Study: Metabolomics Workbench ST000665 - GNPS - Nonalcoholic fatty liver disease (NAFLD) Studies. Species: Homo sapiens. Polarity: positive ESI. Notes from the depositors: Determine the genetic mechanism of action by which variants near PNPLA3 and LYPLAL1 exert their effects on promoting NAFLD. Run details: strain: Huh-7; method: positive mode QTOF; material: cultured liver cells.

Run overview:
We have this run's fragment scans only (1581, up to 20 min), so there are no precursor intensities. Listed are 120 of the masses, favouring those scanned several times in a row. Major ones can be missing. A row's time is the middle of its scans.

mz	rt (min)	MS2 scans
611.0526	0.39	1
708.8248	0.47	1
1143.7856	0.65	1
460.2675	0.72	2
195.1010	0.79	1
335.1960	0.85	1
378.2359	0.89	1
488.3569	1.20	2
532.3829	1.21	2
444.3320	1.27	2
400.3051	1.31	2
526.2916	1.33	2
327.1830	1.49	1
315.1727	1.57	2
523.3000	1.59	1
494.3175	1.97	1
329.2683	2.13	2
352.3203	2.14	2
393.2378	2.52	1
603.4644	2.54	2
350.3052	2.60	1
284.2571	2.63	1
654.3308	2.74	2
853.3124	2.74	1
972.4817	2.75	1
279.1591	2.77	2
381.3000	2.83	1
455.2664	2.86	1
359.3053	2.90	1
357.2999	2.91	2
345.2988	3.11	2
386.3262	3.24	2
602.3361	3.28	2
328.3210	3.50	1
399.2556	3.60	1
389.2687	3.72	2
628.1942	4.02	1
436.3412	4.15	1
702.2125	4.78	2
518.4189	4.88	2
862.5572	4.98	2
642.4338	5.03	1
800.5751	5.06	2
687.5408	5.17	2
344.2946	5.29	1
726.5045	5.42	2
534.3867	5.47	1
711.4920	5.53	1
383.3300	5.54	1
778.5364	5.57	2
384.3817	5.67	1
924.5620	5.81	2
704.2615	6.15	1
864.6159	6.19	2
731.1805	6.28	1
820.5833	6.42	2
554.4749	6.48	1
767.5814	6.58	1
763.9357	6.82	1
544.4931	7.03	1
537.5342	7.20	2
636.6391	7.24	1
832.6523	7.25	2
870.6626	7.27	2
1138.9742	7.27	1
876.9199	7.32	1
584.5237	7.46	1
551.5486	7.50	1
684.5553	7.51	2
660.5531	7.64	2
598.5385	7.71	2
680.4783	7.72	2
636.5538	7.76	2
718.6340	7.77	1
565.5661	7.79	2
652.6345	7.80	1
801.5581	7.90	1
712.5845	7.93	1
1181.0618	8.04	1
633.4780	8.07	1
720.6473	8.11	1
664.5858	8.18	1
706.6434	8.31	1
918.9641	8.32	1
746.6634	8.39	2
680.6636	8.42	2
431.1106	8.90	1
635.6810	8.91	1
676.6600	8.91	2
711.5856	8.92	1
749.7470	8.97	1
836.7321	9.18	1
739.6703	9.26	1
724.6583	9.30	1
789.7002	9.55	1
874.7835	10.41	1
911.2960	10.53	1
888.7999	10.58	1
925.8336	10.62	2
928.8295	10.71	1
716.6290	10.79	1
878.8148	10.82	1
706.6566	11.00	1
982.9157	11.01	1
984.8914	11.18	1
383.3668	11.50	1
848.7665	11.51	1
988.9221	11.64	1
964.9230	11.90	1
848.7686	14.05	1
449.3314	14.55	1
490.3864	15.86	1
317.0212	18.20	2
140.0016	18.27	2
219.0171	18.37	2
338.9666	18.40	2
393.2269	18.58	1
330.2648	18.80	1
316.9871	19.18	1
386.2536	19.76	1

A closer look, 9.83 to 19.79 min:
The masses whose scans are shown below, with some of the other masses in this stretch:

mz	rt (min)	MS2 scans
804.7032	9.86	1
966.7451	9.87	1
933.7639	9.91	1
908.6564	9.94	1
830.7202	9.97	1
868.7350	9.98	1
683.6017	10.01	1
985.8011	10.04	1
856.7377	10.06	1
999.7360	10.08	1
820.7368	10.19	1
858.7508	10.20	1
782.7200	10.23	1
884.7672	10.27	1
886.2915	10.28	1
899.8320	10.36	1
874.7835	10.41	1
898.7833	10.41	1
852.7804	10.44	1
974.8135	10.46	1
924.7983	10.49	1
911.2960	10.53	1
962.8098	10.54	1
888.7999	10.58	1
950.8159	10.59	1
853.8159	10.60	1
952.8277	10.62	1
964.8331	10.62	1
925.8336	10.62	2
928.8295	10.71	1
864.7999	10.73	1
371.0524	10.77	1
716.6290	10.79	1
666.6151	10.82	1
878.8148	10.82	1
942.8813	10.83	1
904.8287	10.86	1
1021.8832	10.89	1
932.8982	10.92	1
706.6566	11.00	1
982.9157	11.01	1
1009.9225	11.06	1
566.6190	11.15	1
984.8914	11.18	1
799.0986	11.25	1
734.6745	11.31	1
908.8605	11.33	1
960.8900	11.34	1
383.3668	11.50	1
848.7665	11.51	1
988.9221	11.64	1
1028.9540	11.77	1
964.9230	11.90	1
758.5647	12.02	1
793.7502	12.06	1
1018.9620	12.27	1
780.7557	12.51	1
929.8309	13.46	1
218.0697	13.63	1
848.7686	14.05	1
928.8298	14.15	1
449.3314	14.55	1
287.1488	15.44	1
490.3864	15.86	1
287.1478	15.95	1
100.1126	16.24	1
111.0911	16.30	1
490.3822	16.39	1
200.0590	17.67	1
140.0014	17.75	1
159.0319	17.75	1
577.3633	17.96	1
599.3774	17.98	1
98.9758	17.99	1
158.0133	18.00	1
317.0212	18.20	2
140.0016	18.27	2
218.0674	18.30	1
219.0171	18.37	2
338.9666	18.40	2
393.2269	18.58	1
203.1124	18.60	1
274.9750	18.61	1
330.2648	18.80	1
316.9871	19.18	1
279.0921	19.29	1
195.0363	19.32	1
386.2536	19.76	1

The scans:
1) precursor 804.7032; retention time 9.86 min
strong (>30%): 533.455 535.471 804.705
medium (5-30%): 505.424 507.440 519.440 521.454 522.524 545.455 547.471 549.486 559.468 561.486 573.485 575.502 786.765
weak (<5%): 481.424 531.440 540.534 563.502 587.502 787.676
The ion is C50H94NO6+. Likely class: Glycerolipids.
Peak formulas, by exact mass: m/z 481.424 C30H57O4+; m/z 505.424 C32H57O4+; m/z 507.440 C32H59O4+; m/z 519.440 C33H59O4+; m/z 521.454 C33H61O4+; m/z 522.524 C34H68NO2+; m/z 531.440 C34H59O4+; m/z 533.455 C34H61O4+; m/z 535.471 C34H63O4+; m/z 540.534 C34H70NO3+; m/z 545.455 C35H61O4+; m/z 547.471 C35H63O4+; m/z 549.486 C35H65O4+; m/z 561.486 C36H65O4+; m/z 563.502 C36H67O4+; m/z 573.485 C37H65O4+; m/z 575.502 C37H67O4+; m/z 587.502 C38H67O4+; m/z 804.705 C50H94NO6+ (precursor)

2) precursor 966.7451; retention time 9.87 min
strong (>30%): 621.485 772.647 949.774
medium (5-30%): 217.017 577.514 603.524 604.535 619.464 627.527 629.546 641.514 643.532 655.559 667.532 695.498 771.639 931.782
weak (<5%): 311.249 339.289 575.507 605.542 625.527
The ion is C63H100NO6+. Likely class: Glycerolipids.
Peak formulas, by exact mass: m/z 339.289 C21H39O3+; m/z 621.485 C41H65O4+; m/z 641.514 C41H69O5+; m/z 643.532 C41H71O5+; m/z 667.532 C43H71O5+; m/z 771.639 C48H85NO6+•; m/z 772.647 C48H86NO6+

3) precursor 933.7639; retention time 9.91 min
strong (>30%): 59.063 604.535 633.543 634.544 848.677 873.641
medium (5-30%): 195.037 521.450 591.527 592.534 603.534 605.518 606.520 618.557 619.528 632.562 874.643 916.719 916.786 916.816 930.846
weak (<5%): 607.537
The ion is C59H101N2O6+. This ion alone may not settle the call.
Peak formulas, by exact mass: m/z 592.534 C40H68N2O+•; m/z 606.520 C38H70O5+•; m/z 607.537 C37H71N2O4+; m/z 619.528 C39H71O5+; m/z 632.562 C40H74NO4+; m/z 633.543 C40H73O5+; m/z 848.677 C54H90NO6+

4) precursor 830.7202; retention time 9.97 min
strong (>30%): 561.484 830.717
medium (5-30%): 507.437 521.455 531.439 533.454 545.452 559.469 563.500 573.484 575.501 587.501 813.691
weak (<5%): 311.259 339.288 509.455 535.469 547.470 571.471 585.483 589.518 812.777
triacylglycerol; TG 49:4; C52H92O6; [M+NH4]+. Sum composition; the individual chains are not resolved.
Peak formulas, by exact mass: m/z 311.259 C19H35O3+; m/z 339.288 C21H39O3+; m/z 509.455 C32H61O4+; m/z 521.455 C33H61O4+; m/z 531.439 C34H59O4+; m/z 533.454 C34H61O4+; m/z 535.469 C34H63O4+; m/z 547.470 C35H63O4+; m/z 559.469 C36H63O4+; m/z 571.471 C37H63O4+; m/z 575.501 C37H67O4+; m/z 587.501 C38H67O4+; m/z 589.518 C38H69O4+; m/z 830.717 C52H96NO6+ (precursor)

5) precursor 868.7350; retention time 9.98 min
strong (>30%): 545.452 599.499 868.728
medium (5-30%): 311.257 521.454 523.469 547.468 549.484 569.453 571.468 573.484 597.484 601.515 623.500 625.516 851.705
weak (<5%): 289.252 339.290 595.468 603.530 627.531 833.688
The ion is best explained as C55H98NO6+.
Peak formulas, by exact mass: m/z 289.252 C20H33O+; m/z 311.257 C19H35O3+; m/z 339.290 C21H39O3+; m/z 521.454 C33H61O4+; m/z 569.453 C37H61O4+; m/z 623.500 C41H67O4+; m/z 625.516 C41H69O4+; m/z 627.531 C41H71O4+

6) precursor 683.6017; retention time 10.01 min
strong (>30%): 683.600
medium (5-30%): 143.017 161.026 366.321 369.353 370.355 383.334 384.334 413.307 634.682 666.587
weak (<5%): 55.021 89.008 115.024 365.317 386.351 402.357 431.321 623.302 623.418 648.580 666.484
Likely octadecyl 3-(3-octadecoxy-3-oxopropyl)sulfanylpropanoate, CCCCCCCCCCCCCCCCCCOC(=O)CCSCCC(=O)OCCCCCCCCCCCCCCCCCC or a close isomer (C42H82O4S, [M+H]+).
Peak formulas, by exact mass: m/z 143.017 C6H7O2S+; m/z 161.026 C6H9O3S+; m/z 383.334 C24H47OS+; m/z 413.307 C24H45O3S+; m/z 431.321 C24H47O4S+; m/z 683.600 C42H83O4S+ (precursor)

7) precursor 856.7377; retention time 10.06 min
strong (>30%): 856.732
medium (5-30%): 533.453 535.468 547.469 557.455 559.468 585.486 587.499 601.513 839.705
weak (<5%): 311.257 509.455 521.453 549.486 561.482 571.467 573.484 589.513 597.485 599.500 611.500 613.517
Ion formula probably C52H99NNaO6+. This ion alone may not settle the call.
Peak formulas, by exact mass: m/z 521.453 C31H62NaO4+; m/z 533.453 C32H62NaO4+; m/z 535.468 C32H64NaO4+; m/z 557.455 C34H62NaO4+; m/z 559.468 C34H64NaO4+; m/z 561.482 C34H66NaO4+; m/z 571.467 C35H64NaO4+; m/z 573.484 C35H66NaO4+; m/z 585.486 C36H66NaO4+; m/z 587.499 C36H68NaO4+; m/z 597.485 C37H66NaO4+; m/z 599.500 C37H68NaO4+; m/z 611.500 C38H68NaO4+; m/z 613.517 C38H70NaO4+; m/z 856.732 C52H99NNaO6+ (precursor)

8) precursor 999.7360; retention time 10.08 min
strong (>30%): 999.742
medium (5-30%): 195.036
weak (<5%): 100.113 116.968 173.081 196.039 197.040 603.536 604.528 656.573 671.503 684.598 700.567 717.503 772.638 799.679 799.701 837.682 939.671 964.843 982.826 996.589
The ion is C65H100NaO6+. This ion alone may not settle the call.

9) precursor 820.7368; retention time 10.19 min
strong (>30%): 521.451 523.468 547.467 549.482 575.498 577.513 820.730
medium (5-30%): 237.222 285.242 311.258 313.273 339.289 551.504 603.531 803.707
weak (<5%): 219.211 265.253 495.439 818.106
Level 3: TG 48:2 | C51H94O6 | [M+NH4]+.
Peak formulas, by exact mass: m/z 237.222 C16H29O+; m/z 285.242 C17H33O3+; m/z 311.258 C19H35O3+; m/z 313.273 C19H37O3+; m/z 339.289 C21H39O3+; m/z 495.439 C31H59O4+; m/z 551.504 C35H67O4+

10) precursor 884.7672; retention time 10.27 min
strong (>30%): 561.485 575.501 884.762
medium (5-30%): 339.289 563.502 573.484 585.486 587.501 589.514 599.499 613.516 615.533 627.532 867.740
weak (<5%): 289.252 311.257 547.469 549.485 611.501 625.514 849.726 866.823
[M+NH4]+ of TG 53:5, C56H98O6 (rule-based lipid annotation).
Peak formulas, by exact mass: m/z 289.252 C20H33O+; m/z 311.257 C19H35O3+; m/z 339.289 C21H39O3+; m/z 547.469 C35H63O4+; m/z 549.485 C35H65O4+; m/z 561.485 C36H65O4+; m/z 563.502 C36H67O4+; m/z 575.501 C37H67O4+; m/z 585.486 C38H65O4+; m/z 587.501 C38H67O4+; m/z 611.501 C40H67O4+; m/z 613.516 C40H69O4+; m/z 615.533 C40H71O4+; m/z 627.532 C41H71O4+; m/z 867.740 C56H99O6+; m/z 884.762 C56H102NO6+ (precursor)

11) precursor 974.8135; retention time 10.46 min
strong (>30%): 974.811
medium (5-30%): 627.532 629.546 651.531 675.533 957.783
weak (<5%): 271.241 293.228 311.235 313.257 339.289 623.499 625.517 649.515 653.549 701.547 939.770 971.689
The ion is C63H108NO6+. Likely class: Glycerolipids.
Peak formulas, by exact mass: m/z 271.241 C20H31+; m/z 311.235 C22H31O+; m/z 339.289 C21H39O3+; m/z 625.517 C41H69O4+; m/z 627.532 C41H71O4+; m/z 651.531 C43H71O4+; m/z 653.549 C43H73O4+; m/z 675.533 C45H71O4+; m/z 701.547 C47H73O4+; m/z 974.811 C63H108NO6+ (precursor)

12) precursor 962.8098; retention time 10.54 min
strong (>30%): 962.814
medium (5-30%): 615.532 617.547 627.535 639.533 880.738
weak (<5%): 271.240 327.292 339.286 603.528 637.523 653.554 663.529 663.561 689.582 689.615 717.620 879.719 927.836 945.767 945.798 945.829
Ion formula probably C62H108NO6+.
Peak formulas, by exact mass: m/z 615.532 C40H71O4+; m/z 617.547 C40H73O4+; m/z 627.535 C41H71O4+; m/z 637.523 C42H69O4+; m/z 639.533 C42H71O4+; m/z 653.554 C43H73O4+; m/z 663.561 C44H73NO3+•; m/z 717.620 C49H81O3+; m/z 880.738 C56H98NO6+; m/z 962.814 C62H108NO6+ (precursor)

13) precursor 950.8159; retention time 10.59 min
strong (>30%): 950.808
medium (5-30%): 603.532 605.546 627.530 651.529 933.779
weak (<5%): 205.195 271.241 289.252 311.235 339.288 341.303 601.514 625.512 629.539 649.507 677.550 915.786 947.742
No confident formula. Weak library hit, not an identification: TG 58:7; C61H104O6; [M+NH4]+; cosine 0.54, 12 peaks.

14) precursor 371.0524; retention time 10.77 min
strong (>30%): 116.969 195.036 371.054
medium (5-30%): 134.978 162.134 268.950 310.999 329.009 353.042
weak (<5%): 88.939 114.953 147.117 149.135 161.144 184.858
Likely metal adduct ion.

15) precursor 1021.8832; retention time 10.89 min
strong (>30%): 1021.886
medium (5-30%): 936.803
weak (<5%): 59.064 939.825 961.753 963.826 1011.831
Ion formula probably C65H117N2O6+. This ion alone may not settle the call.
Peak formulas, by exact mass: m/z 936.803 C60H106NO6+; m/z 1021.886 C65H117N2O6+ (precursor)

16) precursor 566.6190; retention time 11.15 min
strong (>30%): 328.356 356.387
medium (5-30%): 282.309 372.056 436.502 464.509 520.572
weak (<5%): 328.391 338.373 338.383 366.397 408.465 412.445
Tentative formulas, best first: C38H80NO+, score 0.25. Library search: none.

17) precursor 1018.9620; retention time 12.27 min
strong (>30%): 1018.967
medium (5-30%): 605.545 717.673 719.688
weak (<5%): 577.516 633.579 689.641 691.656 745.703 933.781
The ion is C65H128NO6+.
Peak formulas, by exact mass: m/z 577.516 C37H69O4+; m/z 633.579 C41H77O4+; m/z 689.641 C45H85O4+; m/z 691.656 C45H87O4+; m/z 717.673 C47H89O4+; m/z 719.688 C47H91O4+; m/z 1018.967 C65H128NO6+ (precursor)

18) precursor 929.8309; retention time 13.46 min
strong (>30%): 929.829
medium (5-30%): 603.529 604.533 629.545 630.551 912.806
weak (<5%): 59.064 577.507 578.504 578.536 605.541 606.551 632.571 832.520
Ion formula probably C59H110NO6+. The selected precursor is its M+1 isotope peak.

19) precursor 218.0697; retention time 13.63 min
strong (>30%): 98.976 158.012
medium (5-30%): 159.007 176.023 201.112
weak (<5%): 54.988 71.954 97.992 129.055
Reads as calcium adduct ion (CaC7H16NO4+).

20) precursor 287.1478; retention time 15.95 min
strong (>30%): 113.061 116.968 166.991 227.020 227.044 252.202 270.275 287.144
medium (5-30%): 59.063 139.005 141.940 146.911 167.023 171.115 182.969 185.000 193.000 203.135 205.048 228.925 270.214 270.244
Ion formula probably C14H23O6+. The call may need more than this one scan. Much of the strong signal is not assigned to this ion.

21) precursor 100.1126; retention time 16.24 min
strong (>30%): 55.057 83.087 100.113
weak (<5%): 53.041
The ion is C6H14N+.

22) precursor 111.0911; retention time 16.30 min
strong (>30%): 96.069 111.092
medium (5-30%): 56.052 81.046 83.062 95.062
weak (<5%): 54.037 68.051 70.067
The ion is C6H11N2+.

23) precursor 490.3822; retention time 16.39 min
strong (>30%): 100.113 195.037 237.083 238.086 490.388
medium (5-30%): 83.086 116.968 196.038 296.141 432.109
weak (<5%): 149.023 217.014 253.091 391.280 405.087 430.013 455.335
Fragments with one fitting formula: 100.113 C6H14N+, 83.086 C6H11+. No confident formula. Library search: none.

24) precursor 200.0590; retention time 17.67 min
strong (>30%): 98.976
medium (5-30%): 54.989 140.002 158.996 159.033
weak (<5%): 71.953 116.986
Reads as calcium adduct ion (CaC7H14NO3+).

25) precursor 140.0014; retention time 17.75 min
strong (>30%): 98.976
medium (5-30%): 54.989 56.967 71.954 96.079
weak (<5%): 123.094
Likely inorganic or metal-containing ion.

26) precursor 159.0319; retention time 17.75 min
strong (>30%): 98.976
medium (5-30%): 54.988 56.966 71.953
Likely inorganic or metal-containing ion.

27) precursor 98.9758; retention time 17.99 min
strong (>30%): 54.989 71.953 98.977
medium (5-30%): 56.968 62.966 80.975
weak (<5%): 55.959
Likely inorganic or metal-containing ion.

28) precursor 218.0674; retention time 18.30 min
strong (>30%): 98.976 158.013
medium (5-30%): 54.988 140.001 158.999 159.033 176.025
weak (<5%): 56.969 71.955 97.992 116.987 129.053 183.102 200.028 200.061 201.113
Reads as calcium adduct ion (CaC7H16NO4+).

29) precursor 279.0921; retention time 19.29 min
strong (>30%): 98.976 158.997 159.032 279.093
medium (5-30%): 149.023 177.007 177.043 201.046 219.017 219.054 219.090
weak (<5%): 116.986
The ion is C18H16OP+. Much of the strong signal is not assigned to this ion.

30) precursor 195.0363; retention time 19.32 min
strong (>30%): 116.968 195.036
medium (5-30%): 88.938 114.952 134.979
Likely inorganic or metal-containing ion.

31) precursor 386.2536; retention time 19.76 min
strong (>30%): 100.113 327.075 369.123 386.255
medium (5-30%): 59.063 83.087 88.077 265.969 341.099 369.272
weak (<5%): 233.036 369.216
Fragments with one fitting formula: 100.113 C6H14N+, 88.077 C4H10NO+. No confident formula. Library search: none.

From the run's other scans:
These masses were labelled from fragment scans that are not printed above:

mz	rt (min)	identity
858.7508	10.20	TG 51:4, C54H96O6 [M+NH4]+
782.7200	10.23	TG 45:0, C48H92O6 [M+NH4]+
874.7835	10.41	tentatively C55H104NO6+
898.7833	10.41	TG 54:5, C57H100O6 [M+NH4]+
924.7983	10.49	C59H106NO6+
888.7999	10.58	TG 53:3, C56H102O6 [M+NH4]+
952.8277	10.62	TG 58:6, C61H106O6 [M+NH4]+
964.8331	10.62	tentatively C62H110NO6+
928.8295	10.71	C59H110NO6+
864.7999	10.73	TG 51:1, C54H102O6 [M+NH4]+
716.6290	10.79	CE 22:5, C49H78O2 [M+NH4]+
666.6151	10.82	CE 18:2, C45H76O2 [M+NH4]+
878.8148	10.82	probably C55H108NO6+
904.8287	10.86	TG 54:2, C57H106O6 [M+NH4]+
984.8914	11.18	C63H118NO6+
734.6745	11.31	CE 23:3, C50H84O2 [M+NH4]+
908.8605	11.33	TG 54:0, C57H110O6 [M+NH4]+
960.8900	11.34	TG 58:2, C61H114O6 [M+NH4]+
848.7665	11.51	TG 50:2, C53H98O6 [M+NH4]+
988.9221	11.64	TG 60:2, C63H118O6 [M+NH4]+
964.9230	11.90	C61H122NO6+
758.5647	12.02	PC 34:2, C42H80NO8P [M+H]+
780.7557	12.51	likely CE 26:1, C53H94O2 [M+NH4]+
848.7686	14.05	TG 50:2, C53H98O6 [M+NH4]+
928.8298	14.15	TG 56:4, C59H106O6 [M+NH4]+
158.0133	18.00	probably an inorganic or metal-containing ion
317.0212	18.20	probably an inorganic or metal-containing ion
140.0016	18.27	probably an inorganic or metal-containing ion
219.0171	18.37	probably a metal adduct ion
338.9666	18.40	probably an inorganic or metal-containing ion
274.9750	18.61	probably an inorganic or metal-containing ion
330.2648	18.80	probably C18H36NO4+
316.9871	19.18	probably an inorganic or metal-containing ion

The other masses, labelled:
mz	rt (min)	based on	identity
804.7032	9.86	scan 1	C50H94NO6+
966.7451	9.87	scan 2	C63H100NO6+
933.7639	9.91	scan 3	probably C59H101N2O6+
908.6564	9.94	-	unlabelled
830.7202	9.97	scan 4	TG 49:4, C52H92O6 [M+NH4]+
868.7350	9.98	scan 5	C55H98NO6+
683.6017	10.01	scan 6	likely octadecyl 3-(3-octadecoxy-3-oxopropyl)sulfanylpropanoate or an isomer, C42H82O4S [M+H]+, usually a lab contaminant
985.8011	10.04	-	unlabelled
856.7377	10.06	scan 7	tentatively C52H99NNaO6+
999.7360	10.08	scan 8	probably C65H100NaO6+
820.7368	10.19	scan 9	TG 48:2, C51H94O6 [M+NH4]+
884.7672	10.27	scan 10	TG 53:5, C56H98O6 [M+NH4]+
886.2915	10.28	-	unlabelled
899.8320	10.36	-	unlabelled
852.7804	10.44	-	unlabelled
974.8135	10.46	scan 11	C63H108NO6+
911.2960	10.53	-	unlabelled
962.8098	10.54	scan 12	tentatively C62H108NO6+
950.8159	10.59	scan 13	unlabelled
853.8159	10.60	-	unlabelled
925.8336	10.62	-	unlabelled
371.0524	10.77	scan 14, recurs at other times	probably a metal adduct ion (perhaps background, or a peak's tail)
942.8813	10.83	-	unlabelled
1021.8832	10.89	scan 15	tentatively C65H117N2O6+
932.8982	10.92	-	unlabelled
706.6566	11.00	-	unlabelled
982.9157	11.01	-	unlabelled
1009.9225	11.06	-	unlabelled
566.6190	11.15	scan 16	unlabelled
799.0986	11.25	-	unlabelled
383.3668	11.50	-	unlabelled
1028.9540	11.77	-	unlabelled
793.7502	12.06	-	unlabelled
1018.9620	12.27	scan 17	C65H128NO6+
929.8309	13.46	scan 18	perhaps an isotope peak of C59H110NO6+
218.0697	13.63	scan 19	probably a calcium adduct ion
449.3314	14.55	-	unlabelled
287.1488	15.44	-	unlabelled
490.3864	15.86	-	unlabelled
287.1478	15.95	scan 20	tentatively C14H23O6+ (the spectrum may be mixed)
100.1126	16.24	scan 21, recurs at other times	probably C6H14N+ (perhaps background, or a peak's tail)
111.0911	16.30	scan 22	probably C6H11N2+
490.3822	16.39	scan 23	unlabelled
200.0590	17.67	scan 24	probably a calcium adduct ion
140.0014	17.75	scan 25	probably an inorganic or metal-containing ion
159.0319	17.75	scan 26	probably an inorganic or metal-containing ion
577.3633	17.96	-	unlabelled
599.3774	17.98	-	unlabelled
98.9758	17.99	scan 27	probably an inorganic or metal-containing ion
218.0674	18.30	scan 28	probably a calcium adduct ion
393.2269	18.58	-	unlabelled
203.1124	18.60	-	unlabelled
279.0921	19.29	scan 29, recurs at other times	probably C18H16OP+ (the spectrum may be mixed) (perhaps background, or a peak's tail)
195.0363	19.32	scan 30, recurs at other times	probably an inorganic or metal-containing ion (perhaps background, or a peak's tail)
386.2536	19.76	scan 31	unlabelled